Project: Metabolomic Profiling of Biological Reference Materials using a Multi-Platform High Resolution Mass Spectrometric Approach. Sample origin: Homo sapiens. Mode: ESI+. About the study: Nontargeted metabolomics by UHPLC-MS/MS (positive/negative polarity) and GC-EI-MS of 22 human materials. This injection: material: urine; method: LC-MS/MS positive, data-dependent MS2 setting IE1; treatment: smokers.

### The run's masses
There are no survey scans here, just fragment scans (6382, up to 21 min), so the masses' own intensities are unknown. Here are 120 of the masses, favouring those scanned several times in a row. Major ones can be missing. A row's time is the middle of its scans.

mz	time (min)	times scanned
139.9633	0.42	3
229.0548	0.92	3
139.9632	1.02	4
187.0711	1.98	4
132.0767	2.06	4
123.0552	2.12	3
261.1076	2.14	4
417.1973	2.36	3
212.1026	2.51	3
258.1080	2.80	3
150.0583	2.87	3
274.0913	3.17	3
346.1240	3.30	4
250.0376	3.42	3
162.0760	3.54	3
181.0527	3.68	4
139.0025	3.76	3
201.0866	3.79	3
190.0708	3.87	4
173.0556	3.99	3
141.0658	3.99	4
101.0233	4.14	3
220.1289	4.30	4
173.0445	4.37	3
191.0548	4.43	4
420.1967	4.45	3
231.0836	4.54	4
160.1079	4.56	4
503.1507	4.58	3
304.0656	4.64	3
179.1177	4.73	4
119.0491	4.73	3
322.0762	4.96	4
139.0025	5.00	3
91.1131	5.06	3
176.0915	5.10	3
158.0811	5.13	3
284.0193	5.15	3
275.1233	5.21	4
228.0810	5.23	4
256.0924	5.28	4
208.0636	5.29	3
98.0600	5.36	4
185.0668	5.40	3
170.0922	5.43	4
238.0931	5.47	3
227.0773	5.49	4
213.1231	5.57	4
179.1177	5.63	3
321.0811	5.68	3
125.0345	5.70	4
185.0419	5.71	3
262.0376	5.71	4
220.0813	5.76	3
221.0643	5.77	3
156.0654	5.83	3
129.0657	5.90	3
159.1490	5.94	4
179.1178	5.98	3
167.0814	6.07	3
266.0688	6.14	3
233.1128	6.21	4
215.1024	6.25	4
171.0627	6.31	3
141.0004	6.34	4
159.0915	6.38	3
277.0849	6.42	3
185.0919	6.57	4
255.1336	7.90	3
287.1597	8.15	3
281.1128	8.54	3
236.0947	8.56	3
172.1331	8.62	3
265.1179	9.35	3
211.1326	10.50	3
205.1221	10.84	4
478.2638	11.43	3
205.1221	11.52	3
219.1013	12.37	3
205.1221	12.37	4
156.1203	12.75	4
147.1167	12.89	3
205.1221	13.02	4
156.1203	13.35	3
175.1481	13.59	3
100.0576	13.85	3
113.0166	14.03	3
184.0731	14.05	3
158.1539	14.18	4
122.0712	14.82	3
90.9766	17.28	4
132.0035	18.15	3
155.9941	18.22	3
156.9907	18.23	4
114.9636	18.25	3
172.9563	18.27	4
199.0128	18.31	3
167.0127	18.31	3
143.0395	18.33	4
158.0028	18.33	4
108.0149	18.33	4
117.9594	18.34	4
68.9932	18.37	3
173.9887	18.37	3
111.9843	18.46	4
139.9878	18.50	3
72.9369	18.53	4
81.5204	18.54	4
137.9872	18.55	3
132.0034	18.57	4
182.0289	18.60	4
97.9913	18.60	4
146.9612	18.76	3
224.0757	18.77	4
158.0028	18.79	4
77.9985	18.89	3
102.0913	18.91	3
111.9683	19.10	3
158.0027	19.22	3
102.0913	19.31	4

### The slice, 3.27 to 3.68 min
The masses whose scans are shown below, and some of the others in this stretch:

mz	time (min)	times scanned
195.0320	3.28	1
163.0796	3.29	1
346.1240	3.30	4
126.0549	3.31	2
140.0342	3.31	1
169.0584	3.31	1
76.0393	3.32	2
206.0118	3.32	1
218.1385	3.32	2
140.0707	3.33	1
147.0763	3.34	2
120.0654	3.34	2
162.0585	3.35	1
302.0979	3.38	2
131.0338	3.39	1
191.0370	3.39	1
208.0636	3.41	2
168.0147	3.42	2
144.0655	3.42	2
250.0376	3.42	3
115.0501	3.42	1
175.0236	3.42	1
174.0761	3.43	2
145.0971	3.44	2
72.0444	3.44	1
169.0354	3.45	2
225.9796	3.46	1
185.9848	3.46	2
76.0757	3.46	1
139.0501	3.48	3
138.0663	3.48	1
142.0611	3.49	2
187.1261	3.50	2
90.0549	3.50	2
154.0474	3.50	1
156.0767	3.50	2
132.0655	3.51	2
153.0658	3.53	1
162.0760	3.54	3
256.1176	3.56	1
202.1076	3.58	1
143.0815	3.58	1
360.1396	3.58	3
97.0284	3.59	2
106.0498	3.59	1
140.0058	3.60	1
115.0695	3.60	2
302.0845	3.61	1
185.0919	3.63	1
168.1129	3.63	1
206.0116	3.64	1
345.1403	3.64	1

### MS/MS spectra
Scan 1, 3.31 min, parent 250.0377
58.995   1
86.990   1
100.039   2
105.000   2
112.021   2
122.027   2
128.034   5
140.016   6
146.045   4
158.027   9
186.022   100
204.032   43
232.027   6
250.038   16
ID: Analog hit: a known compound | O=C(O)CCC(NC(CS)C(=O)O)C(=O)O | [M+H]+ | delta -2.0157 | -H2. (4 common, 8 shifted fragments) So [M+H]+ of C8H11NO6S. Suggests two fewer hydrogens (one more ring or double bond). The scaffold is a hypothesis.
Peak formulas, by exact mass: m/z 250.038 C8H12NO6S+ (precursor); m/z 232.027 C8H10NO5S+ loss of H2O; m/z 204.032 C7H10NO4S+ loss of CH2O2; m/z 186.022 C7H8NO3S+ loss of CH2O2 + H2O; m/z 158.027 C6H8NO2S+ loss of C2H4O4; m/z 146.045 C5H8NO4+; m/z 140.016 C6H6NOS+; m/z 128.034 C5H6NO3+; m/z 122.027 C3H8NO2S+; m/z 112.021 C5H6NS+; m/z 105.000 C3H5O2S+; m/z 100.039 C4H6NO2+; m/z 86.990 C3H3OS+; m/z 58.995 C2H3S+

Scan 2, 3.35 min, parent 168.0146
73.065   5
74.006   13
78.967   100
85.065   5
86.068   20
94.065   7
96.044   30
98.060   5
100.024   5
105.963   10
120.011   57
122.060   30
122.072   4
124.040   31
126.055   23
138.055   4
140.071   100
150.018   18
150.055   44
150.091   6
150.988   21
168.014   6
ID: Ion formula probably C4H10NO2S2+. The call may need more than this one scan.

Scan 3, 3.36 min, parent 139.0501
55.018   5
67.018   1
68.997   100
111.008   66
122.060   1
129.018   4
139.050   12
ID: Ion C6H7N2O2+, likely [M+H]+ of C6H6N2O2; structure open.
Possible structures for C6H6N2O2 [M+H]+ (probability): 2-aminonicotinic acid, Nc1ncccc1C(=O)O (10%); Urocanic acid, O=C(O)C=Cc1cnc[nH]1 (10%); 2-methanimidoyl-1H-pyrrole-3-carboxylic acid, N=Cc1[nH]ccc1C(=O)O (4%); 1H-diazepine-4-carboxylic acid, O=C(O)C1=CC=CNN=C1 (4%); 1H-1,4-diazepine-6-carboxylic acid, O=C(O)C1=CNC=CN=C1 (4%); none of these (68%)
Peak formulas, by exact mass: m/z 139.050 C6H7N2O2+ (precursor); m/z 68.997 C3HO2+ loss of C3H6N2; m/z 55.018 C3H3O+ loss of C3H4N2O

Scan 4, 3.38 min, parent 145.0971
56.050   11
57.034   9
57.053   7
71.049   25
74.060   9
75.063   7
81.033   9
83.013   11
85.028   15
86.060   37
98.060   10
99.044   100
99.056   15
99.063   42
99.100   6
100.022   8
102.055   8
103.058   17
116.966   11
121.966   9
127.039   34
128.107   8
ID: Ion formula C6H13N2O2+; adduct and structure open.
Peak formulas, by exact mass: m/z 102.055 C4H8NO2+ loss of C2H5N; m/z 99.056 C4H7N2O+ loss of C2H6O; m/z 99.044 C5H7O2+ loss of CH6N2; m/z 98.060 C5H8NO+ loss of CH5NO; m/z 86.060 C4H8NO+ loss of C2H5NO; m/z 85.028 C4H5O2+ loss of C2H8N2; m/z 81.033 C5H5O+; m/z 74.060 C3H8NO+ loss of C3H5NO; m/z 71.049 C4H7O+ loss of C2H6N2O; m/z 57.034 C3H5O+ loss of C3H8N2O; m/z 56.050 C3H6N+ loss of C3H7NO2

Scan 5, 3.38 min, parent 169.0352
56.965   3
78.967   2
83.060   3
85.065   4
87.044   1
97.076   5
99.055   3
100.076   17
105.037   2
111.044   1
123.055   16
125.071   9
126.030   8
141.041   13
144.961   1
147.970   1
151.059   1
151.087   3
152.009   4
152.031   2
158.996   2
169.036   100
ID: Ion formula C5H5N4O3+; adduct and structure open.

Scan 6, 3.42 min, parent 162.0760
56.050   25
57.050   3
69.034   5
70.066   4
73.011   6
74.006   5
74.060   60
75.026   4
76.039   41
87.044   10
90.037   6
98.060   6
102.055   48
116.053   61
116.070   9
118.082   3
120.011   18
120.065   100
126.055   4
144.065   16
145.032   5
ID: Ion C6H12NO4+, likely [M+H]+ of C6H11NO4; structure open. Class: Carboxylic acids and derivatives.
Possible structures for C6H11NO4 [M+H]+ (probability): N-acetyl-threonine, CC(=O)NC(C(=O)O)C(C)O (26%); none of these (74%)
Peak formulas, by exact mass: m/z 144.065 C6H10NO3+ loss of H2O; m/z 126.055 C6H8NO2+ loss of 2 H2O; m/z 120.065 C4H10NO3+ loss of C2H2O; m/z 116.070 C5H10NO2+ loss of CH2O2; m/z 102.055 C4H8NO2+ loss of C2H4O2; m/z 98.060 C5H8NO+ loss of CH2O2 + H2O; m/z 87.044 C4H7O2+ loss of C2H5NO2; m/z 76.039 C2H6NO2+ loss of C4H6O2; m/z 74.060 C3H8NO+ loss of C3H4O3; m/z 69.034 C4H5O+ loss of C2H7NO3; m/z 56.050 C3H6N+

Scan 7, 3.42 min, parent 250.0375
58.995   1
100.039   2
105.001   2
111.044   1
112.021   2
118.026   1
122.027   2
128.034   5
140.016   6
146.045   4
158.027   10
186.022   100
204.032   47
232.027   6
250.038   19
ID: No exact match. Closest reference: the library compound, O=C(O)CCC(NC(CS)C(=O)O)C(=O)O ([M+H]+ 252.0536), shifted by -2.0157 (-H2). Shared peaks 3, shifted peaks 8. So [M+H]+ of C8H11NO6S. Likely change: two fewer hydrogens (one more ring or double bond). The link is tentative.
Peak formulas, by exact mass: m/z 250.038 C8H12NO6S+ (precursor); m/z 232.027 C8H10NO5S+ loss of H2O; m/z 204.032 C7H10NO4S+ loss of CH2O2; m/z 186.022 C7H8NO3S+ loss of CH2O2 + H2O; m/z 158.027 C6H8NO2S+ loss of C2H4O4; m/z 146.045 C5H8NO4+; m/z 140.016 C6H6NOS+; m/z 128.034 C5H6NO3+; m/z 122.027 C3H8NO2S+; m/z 112.021 C5H6NS+; m/z 105.001 C3H5O2S+; m/z 100.039 C4H6NO2+; m/z 58.995 C2H3S+

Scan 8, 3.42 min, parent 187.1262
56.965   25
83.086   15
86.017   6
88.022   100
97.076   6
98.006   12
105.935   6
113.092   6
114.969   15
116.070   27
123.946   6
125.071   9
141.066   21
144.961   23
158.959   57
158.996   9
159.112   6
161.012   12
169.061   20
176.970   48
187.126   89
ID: Ion formula probably C9H19N2S+. A better scan would help confirm this.

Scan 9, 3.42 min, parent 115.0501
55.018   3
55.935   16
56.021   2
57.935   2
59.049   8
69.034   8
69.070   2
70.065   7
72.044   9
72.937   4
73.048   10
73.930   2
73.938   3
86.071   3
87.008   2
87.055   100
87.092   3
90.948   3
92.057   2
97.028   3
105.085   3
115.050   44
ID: Ion C4H7N2O2+, likely [M+H]+ of C4H6N2O2; structure open.
Possible structures for C4H6N2O2 [M+H]+ (probability): 2,5-Diketopiperazine, OC1=NCC(O)=NC1 (6%); Dioxy-creatinine, CN1CC(O)=NC1=O (6%); none of these (88%)
Peak formulas, by exact mass: m/z 115.050 C4H7N2O2+ (precursor); m/z 87.055 C3H7N2O+ loss of CO; m/z 72.044 C3H6NO+ loss of HNCO; m/z 59.049 C3H7O+ loss of CN2O

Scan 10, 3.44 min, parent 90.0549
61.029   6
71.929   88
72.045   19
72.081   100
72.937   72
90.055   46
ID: Ion C3H8NO2+, likely [M+H]+ of C3H7NO2; structure open. Some main peaks are unassigned, so the spectrum may be mixed.

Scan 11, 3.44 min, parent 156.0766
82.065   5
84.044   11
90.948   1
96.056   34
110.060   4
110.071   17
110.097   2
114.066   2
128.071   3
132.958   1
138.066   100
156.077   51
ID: Ion C6H10N3O2+, likely [M+H]+ of C6H9N3O2; structure open.
Possible structures for C6H9N3O2 [M+H]+ (probability): 3-(2-amino-1H-imidazol-5-yl)propanoic acid, Nc1ncc(CCC(=O)O)[nH]1 (23%); none of these (77%)
Peak formulas, by exact mass: m/z 156.077 C6H10N3O2+ (precursor); m/z 138.066 C6H8N3O+ loss of H2O; m/z 110.071 C5H8N3+ loss of CH2O2; m/z 96.056 C4H6N3+ loss of C2H4O2; m/z 84.044 C4H6NO+ loss of C2H4N2O; m/z 82.065 C5H8N+ loss of CH2N2O2

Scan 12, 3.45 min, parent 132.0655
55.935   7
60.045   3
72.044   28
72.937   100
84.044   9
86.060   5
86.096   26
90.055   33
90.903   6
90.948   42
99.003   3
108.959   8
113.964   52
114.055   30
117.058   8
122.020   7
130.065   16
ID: Ion formula probably C5H10NO3+. Some main peaks are unassigned, so the spectrum may be mixed.

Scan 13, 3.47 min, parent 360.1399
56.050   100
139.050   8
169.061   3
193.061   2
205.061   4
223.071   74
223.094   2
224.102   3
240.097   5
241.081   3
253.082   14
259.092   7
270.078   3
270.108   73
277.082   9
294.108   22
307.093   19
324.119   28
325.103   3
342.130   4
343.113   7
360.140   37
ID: Tentatively Cn1cc(C2OC(CO)C(O)C2O)c(=O)n(CCC(N)C(=O)O)c1=O or a related isomer (C14H21N3O8, [M+H]+).
Possible structures for C14H21N3O8 [M+H]+ (probability): Cn1cc(C2OC(CO)C(O)C2O)c(=O)n(CCC(N)C(=O)O)c1=O (32%); CC1(c2c[nH]c(=O)n(CCC(N)C(=O)O)c2=O)OC(CO)C(O)C1O (8%); CC1(C2OC(CO)C(O)C2O)C=NC(=O)N(CCC(N)C(=O)O)C1=O (7%); none of these (53%)
Peak formulas, by exact mass: m/z 360.140 C14H22N3O8+ (precursor); m/z 343.113 C14H19N2O8+ loss of NH3; m/z 342.130 C14H20N3O7+ loss of H2O; m/z 324.119 C14H18N3O6+ loss of 2 H2O; m/z 307.093 C14H15N2O6+ loss of 2 H2O + NH3; m/z 294.108 C13H16N3O5+; m/z 277.082 C13H13N2O5+; m/z 270.108 C11H16N3O5+ loss of C3H6O3; m/z 259.092 C10H15N2O6+; m/z 253.082 C11H13N2O5+; m/z 240.097 C10H14N3O4+; m/z 223.071 C10H11N2O4+; m/z 139.050 C6H7N2O2+; m/z 56.050 C3H6N+

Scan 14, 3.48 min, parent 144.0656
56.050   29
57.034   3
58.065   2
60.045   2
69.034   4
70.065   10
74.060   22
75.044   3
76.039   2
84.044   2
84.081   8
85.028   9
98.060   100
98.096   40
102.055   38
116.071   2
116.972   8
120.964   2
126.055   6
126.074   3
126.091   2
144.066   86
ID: Ion formula C6H10NO3+; adduct and structure open.
Peak formulas, by exact mass: m/z 144.066 C6H10NO3+ (precursor); m/z 126.055 C6H8NO2+ loss of H2O; m/z 102.055 C4H8NO2+ loss of C2H2O; m/z 98.060 C5H8NO+ loss of CH2O2; m/z 85.028 C4H5O2+ loss of C2H5NO; m/z 74.060 C3H8NO+ loss of C3H2O2; m/z 70.065 C4H8N+ loss of C2H2O3; m/z 69.034 C4H5O+ loss of C2H5NO2; m/z 56.050 C3H6N+ loss of C3H4O3

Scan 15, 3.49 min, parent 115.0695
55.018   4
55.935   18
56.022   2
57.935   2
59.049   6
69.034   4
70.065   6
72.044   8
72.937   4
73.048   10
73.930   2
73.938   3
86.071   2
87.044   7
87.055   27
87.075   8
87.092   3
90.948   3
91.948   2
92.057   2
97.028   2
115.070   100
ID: Ion formula C4H8N3O+; adduct and structure open. The selected precursor is its M+1 isotope peak.

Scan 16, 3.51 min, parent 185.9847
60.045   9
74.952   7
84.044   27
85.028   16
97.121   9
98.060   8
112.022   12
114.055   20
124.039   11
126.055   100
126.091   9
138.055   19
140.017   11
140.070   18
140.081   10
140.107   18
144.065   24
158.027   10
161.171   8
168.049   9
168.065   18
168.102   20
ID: Probably not a sample metabolite as such: iron adduct ion, FeC5H8NO3+. A better scan would help confirm this.

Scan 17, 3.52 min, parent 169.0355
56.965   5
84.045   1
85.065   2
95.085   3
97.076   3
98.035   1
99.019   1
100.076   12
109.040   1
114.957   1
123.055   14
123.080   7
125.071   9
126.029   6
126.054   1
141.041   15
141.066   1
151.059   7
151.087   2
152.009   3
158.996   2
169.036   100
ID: [M+H]+ of C5H4N4O3, probably Uric acid, O=c1[nH]c(=O)c2[nH]c(O)nc2[nH]1.

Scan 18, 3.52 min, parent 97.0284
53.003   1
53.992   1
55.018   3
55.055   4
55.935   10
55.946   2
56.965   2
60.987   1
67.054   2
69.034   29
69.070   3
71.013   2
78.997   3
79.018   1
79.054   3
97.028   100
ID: Ion formula probably C5H5O2+.
Possible structures for C5H4O2 [M+H]+ (probability): 4-Pyrone, O=c1ccocc1 (11%); Furfural, O=Cc1ccco1 (5%); none of these (84%)
Peak formulas, by exact mass: m/z 97.028 C5H5O2+ (precursor); m/z 71.013 C3H3O2+ loss of C2H2; m/z 69.034 C4H5O+ loss of CO; m/z 55.018 C3H3O+ loss of C2H2O; m/z 53.003 C3HO+ loss of C2H4O

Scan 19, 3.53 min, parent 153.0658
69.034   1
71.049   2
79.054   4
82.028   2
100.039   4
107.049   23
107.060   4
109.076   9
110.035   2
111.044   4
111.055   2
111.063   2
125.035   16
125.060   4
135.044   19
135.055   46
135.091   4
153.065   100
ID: Ion C7H9N2O2+, likely [M+H]+ of C7H8N2O2; structure open.
Peak formulas, by exact mass: m/z 153.065 C7H9N2O2+ (precursor); m/z 135.055 C7H7N2O+ loss of H2O; m/z 125.035 C5H5N2O2+ loss of C2H4; m/z 111.044 C6H7O2+ loss of CH2N2; m/z 109.076 C6H9N2+ loss of CO2; m/z 107.060 C6H7N2+ loss of CH2O2; m/z 100.039 C4H6NO2+ loss of C3H3N; m/z 79.054 C6H7+ loss of CH2N2O2; m/z 71.049 C4H7O+ loss of C3H2N2O

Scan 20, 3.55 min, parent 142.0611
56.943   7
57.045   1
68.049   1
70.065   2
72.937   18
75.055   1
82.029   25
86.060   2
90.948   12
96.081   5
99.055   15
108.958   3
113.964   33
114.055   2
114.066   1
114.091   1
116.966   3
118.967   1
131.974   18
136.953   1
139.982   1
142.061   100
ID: Likely inorganic or metal-containing ion. A better scan would help confirm this.

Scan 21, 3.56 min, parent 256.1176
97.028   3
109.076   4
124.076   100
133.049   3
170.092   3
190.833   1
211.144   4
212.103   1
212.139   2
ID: Precursor loses C5H8O4 to 124.076. Low-mass fragments fit 124.076 C7H10NO+. Candidate ion formulas, none certain: C12H18NO5+, score 0.48.

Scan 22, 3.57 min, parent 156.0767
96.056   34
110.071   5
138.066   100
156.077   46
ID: Ion C6H10N3O2+, likely [M+H]+ of C6H9N3O2; structure open.
Possible structures for C6H9N3O2 [M+H]+ (probability): 3-(2-amino-1H-imidazol-5-yl)propanoic acid, Nc1ncc(CCC(=O)O)[nH]1 (23%); none of these (77%)
Peak formulas, by exact mass: m/z 156.077 C6H10N3O2+ (precursor); m/z 138.066 C6H8N3O+ loss of H2O; m/z 110.071 C5H8N3+ loss of CH2O2; m/z 96.056 C4H6N3+ loss of C2H4O2

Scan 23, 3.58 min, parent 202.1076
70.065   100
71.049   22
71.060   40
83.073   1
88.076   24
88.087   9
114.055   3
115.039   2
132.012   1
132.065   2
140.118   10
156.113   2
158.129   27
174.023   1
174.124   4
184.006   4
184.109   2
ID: Ion formula probably C9H16NO4+. May be an in-source fragment.
Peak formulas, by exact mass: m/z 88.076 C4H10NO+; m/z 71.049 C4H7O+; m/z 70.065 C4H8N+

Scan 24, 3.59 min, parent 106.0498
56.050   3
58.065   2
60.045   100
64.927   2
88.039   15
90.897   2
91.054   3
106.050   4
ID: Ion formula C3H8NO3+; adduct and structure open. May be an in-source fragment.
Peak formulas, by exact mass: m/z 106.050 C3H8NO3+ (precursor); m/z 88.039 C3H6NO2+ loss of H2O; m/z 60.045 C2H6NO+ loss of CH2O2

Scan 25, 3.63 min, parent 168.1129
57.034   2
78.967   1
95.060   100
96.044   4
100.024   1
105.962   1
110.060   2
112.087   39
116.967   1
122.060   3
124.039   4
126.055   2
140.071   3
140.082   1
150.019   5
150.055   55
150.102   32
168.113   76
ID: [M+H]+ of C8H13N3O; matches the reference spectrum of CCC(=O)NCCc1c[nH]cn1.
Peak formulas, by exact mass: m/z 168.113 C8H14N3O+ (precursor); m/z 150.102 C8H12N3+ loss of H2O; m/z 122.060 C7H8NO+ loss of CH6N2; m/z 112.087 C5H10N3+ (piece *NCCc1c[nH]cn1); m/z 96.044 C5H6NO+ loss of C3H8N2; m/z 95.060 C5H7N2+ (piece *CCc1c[nH]cn1); m/z 57.034 C3H5O+

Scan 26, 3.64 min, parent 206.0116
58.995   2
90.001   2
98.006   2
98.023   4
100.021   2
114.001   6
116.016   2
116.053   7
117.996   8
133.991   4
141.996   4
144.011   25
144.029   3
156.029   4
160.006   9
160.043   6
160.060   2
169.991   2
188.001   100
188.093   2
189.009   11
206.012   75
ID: Ion C6H8NO5S+, likely [M+H]+ of C6H7NO5S; structure open.
Possible structures for C6H7NO5S [M+H]+ (probability): O=C(O)C1=NC(C(=O)O)CS(=O)C1 (in silico) (20%); none of these (80%)
Peak formulas, by exact mass: m/z 206.012 C6H8NO5S+ (precursor); m/z 189.009 C6H7NO4S+•; m/z 188.001 C6H6NO4S+ loss of H2O; m/z 160.006 C5H6NO3S+ loss of CH2O2; m/z 156.029 C6H6NO4+ loss of H2OS; m/z 144.011 C5H6NO2S+ loss of CH2O3; m/z 133.991 C3H4NO3S+ loss of C3H4O2; m/z 117.996 C3H4NO2S+ loss of C3H4O3; m/z 114.001 C4H4NOS+ loss of C2H4O4; m/z 98.023 C4H4NO2+

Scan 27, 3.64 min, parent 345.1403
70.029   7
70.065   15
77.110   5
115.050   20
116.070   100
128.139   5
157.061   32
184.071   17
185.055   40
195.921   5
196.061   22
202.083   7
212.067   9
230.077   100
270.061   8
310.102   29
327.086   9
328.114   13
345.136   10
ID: Ion C13H21N4O7+, likely [M+H]+ of C13H20N4O7; structure open. Class: Polypeptides.
Peak formulas, by exact mass: m/z 345.136 C13H21N4O7+ (precursor); m/z 328.114 C13H18N3O7+ loss of NH3; m/z 270.061 C11H12NO7+ loss of C2H9N3; m/z 230.077 C8H12N3O5+; m/z 212.067 C8H10N3O4+; m/z 196.061 C9H10NO4+; m/z 185.055 C7H9N2O4+; m/z 184.071 C7H10N3O3+; m/z 157.061 C6H9N2O3+; m/z 116.070 C5H10NO2+; m/z 115.050 C4H7N2O2+; m/z 70.065 C4H8N+; m/z 70.029 C3H4NO+

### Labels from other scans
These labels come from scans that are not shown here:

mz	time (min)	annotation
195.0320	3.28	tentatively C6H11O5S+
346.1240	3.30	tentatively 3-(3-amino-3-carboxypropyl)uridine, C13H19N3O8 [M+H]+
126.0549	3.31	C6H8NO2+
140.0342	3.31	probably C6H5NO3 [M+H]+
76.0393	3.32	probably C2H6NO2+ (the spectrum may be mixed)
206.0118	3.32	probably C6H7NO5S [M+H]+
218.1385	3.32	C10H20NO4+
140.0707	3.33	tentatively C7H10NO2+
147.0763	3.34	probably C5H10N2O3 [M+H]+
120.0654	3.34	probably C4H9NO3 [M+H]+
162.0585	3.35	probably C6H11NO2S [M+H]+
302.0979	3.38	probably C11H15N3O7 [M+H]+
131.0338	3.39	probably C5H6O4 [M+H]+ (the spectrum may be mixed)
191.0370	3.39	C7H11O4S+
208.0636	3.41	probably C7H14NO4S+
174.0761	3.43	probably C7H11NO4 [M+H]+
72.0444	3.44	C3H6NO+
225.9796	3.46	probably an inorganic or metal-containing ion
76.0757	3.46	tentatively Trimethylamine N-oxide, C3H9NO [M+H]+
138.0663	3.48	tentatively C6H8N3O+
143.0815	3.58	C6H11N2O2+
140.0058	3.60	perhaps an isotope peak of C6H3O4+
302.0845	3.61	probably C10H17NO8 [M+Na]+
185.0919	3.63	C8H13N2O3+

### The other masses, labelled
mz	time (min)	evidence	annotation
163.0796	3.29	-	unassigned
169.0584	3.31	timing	probably [M+Na]+ of the molecule that gives 147.0763 (C5H10N2O3)
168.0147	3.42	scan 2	tentatively C4H10NO2S2+
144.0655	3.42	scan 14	C6H10NO3+
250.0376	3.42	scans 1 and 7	probably C8H11NO6S [M+H]+
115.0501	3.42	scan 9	probably C4H6N2O2 [M+H]+
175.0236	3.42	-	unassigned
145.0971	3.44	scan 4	C6H13N2O2+
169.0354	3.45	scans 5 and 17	likely Uric acid, C5H4N4O3 [M+H]+
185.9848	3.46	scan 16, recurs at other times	probably an iron adduct ion (perhaps background, or a peak's tail)
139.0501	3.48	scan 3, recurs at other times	probably C6H6N2O2 [M+H]+ (perhaps background, or a peak's tail)
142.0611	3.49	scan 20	probably an inorganic or metal-containing ion
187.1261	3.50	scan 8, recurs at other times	tentatively C9H19N2S+ (perhaps background, or a peak's tail)
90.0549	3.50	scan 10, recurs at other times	probably C3H7NO2 [M+H]+ (the spectrum may be mixed) (perhaps background, or a peak's tail)
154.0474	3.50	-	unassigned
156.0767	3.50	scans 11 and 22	probably C6H9N3O2 [M+H]+
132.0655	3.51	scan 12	tentatively C5H10NO3+ (the spectrum may be mixed)
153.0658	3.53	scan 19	probably C7H8N2O2 [M+H]+
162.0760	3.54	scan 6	probably C6H11NO4 [M+H]+
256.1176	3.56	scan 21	unassigned
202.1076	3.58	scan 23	tentatively C9H16NO4+
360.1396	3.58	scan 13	tentatively Cn1cc(C2OC(CO)C(O)C2O)c(=O)n(CCC(N)C(=O)O)c1=O or an isomer, C14H21N3O8 [M+H]+
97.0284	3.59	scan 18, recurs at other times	tentatively C5H5O2+ (perhaps background, or a peak's tail)
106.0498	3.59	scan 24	C3H8NO3+
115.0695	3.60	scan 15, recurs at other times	perhaps an isotope peak of C4H8N3O+ (perhaps background, or a peak's tail)
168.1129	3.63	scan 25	putatively CCC(=O)NCCc1c[nH]cn1, C8H13N3O [M+H]+
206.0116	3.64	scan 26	probably C6H7NO5S [M+H]+
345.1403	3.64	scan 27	probably C13H20N4O7 [M+H]+

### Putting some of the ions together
- At 3.34 min, 2 masses probably come from one molecule, C5H10N2O3: 147.0763 [M+H]+ and 169.0584 [M+Na]+.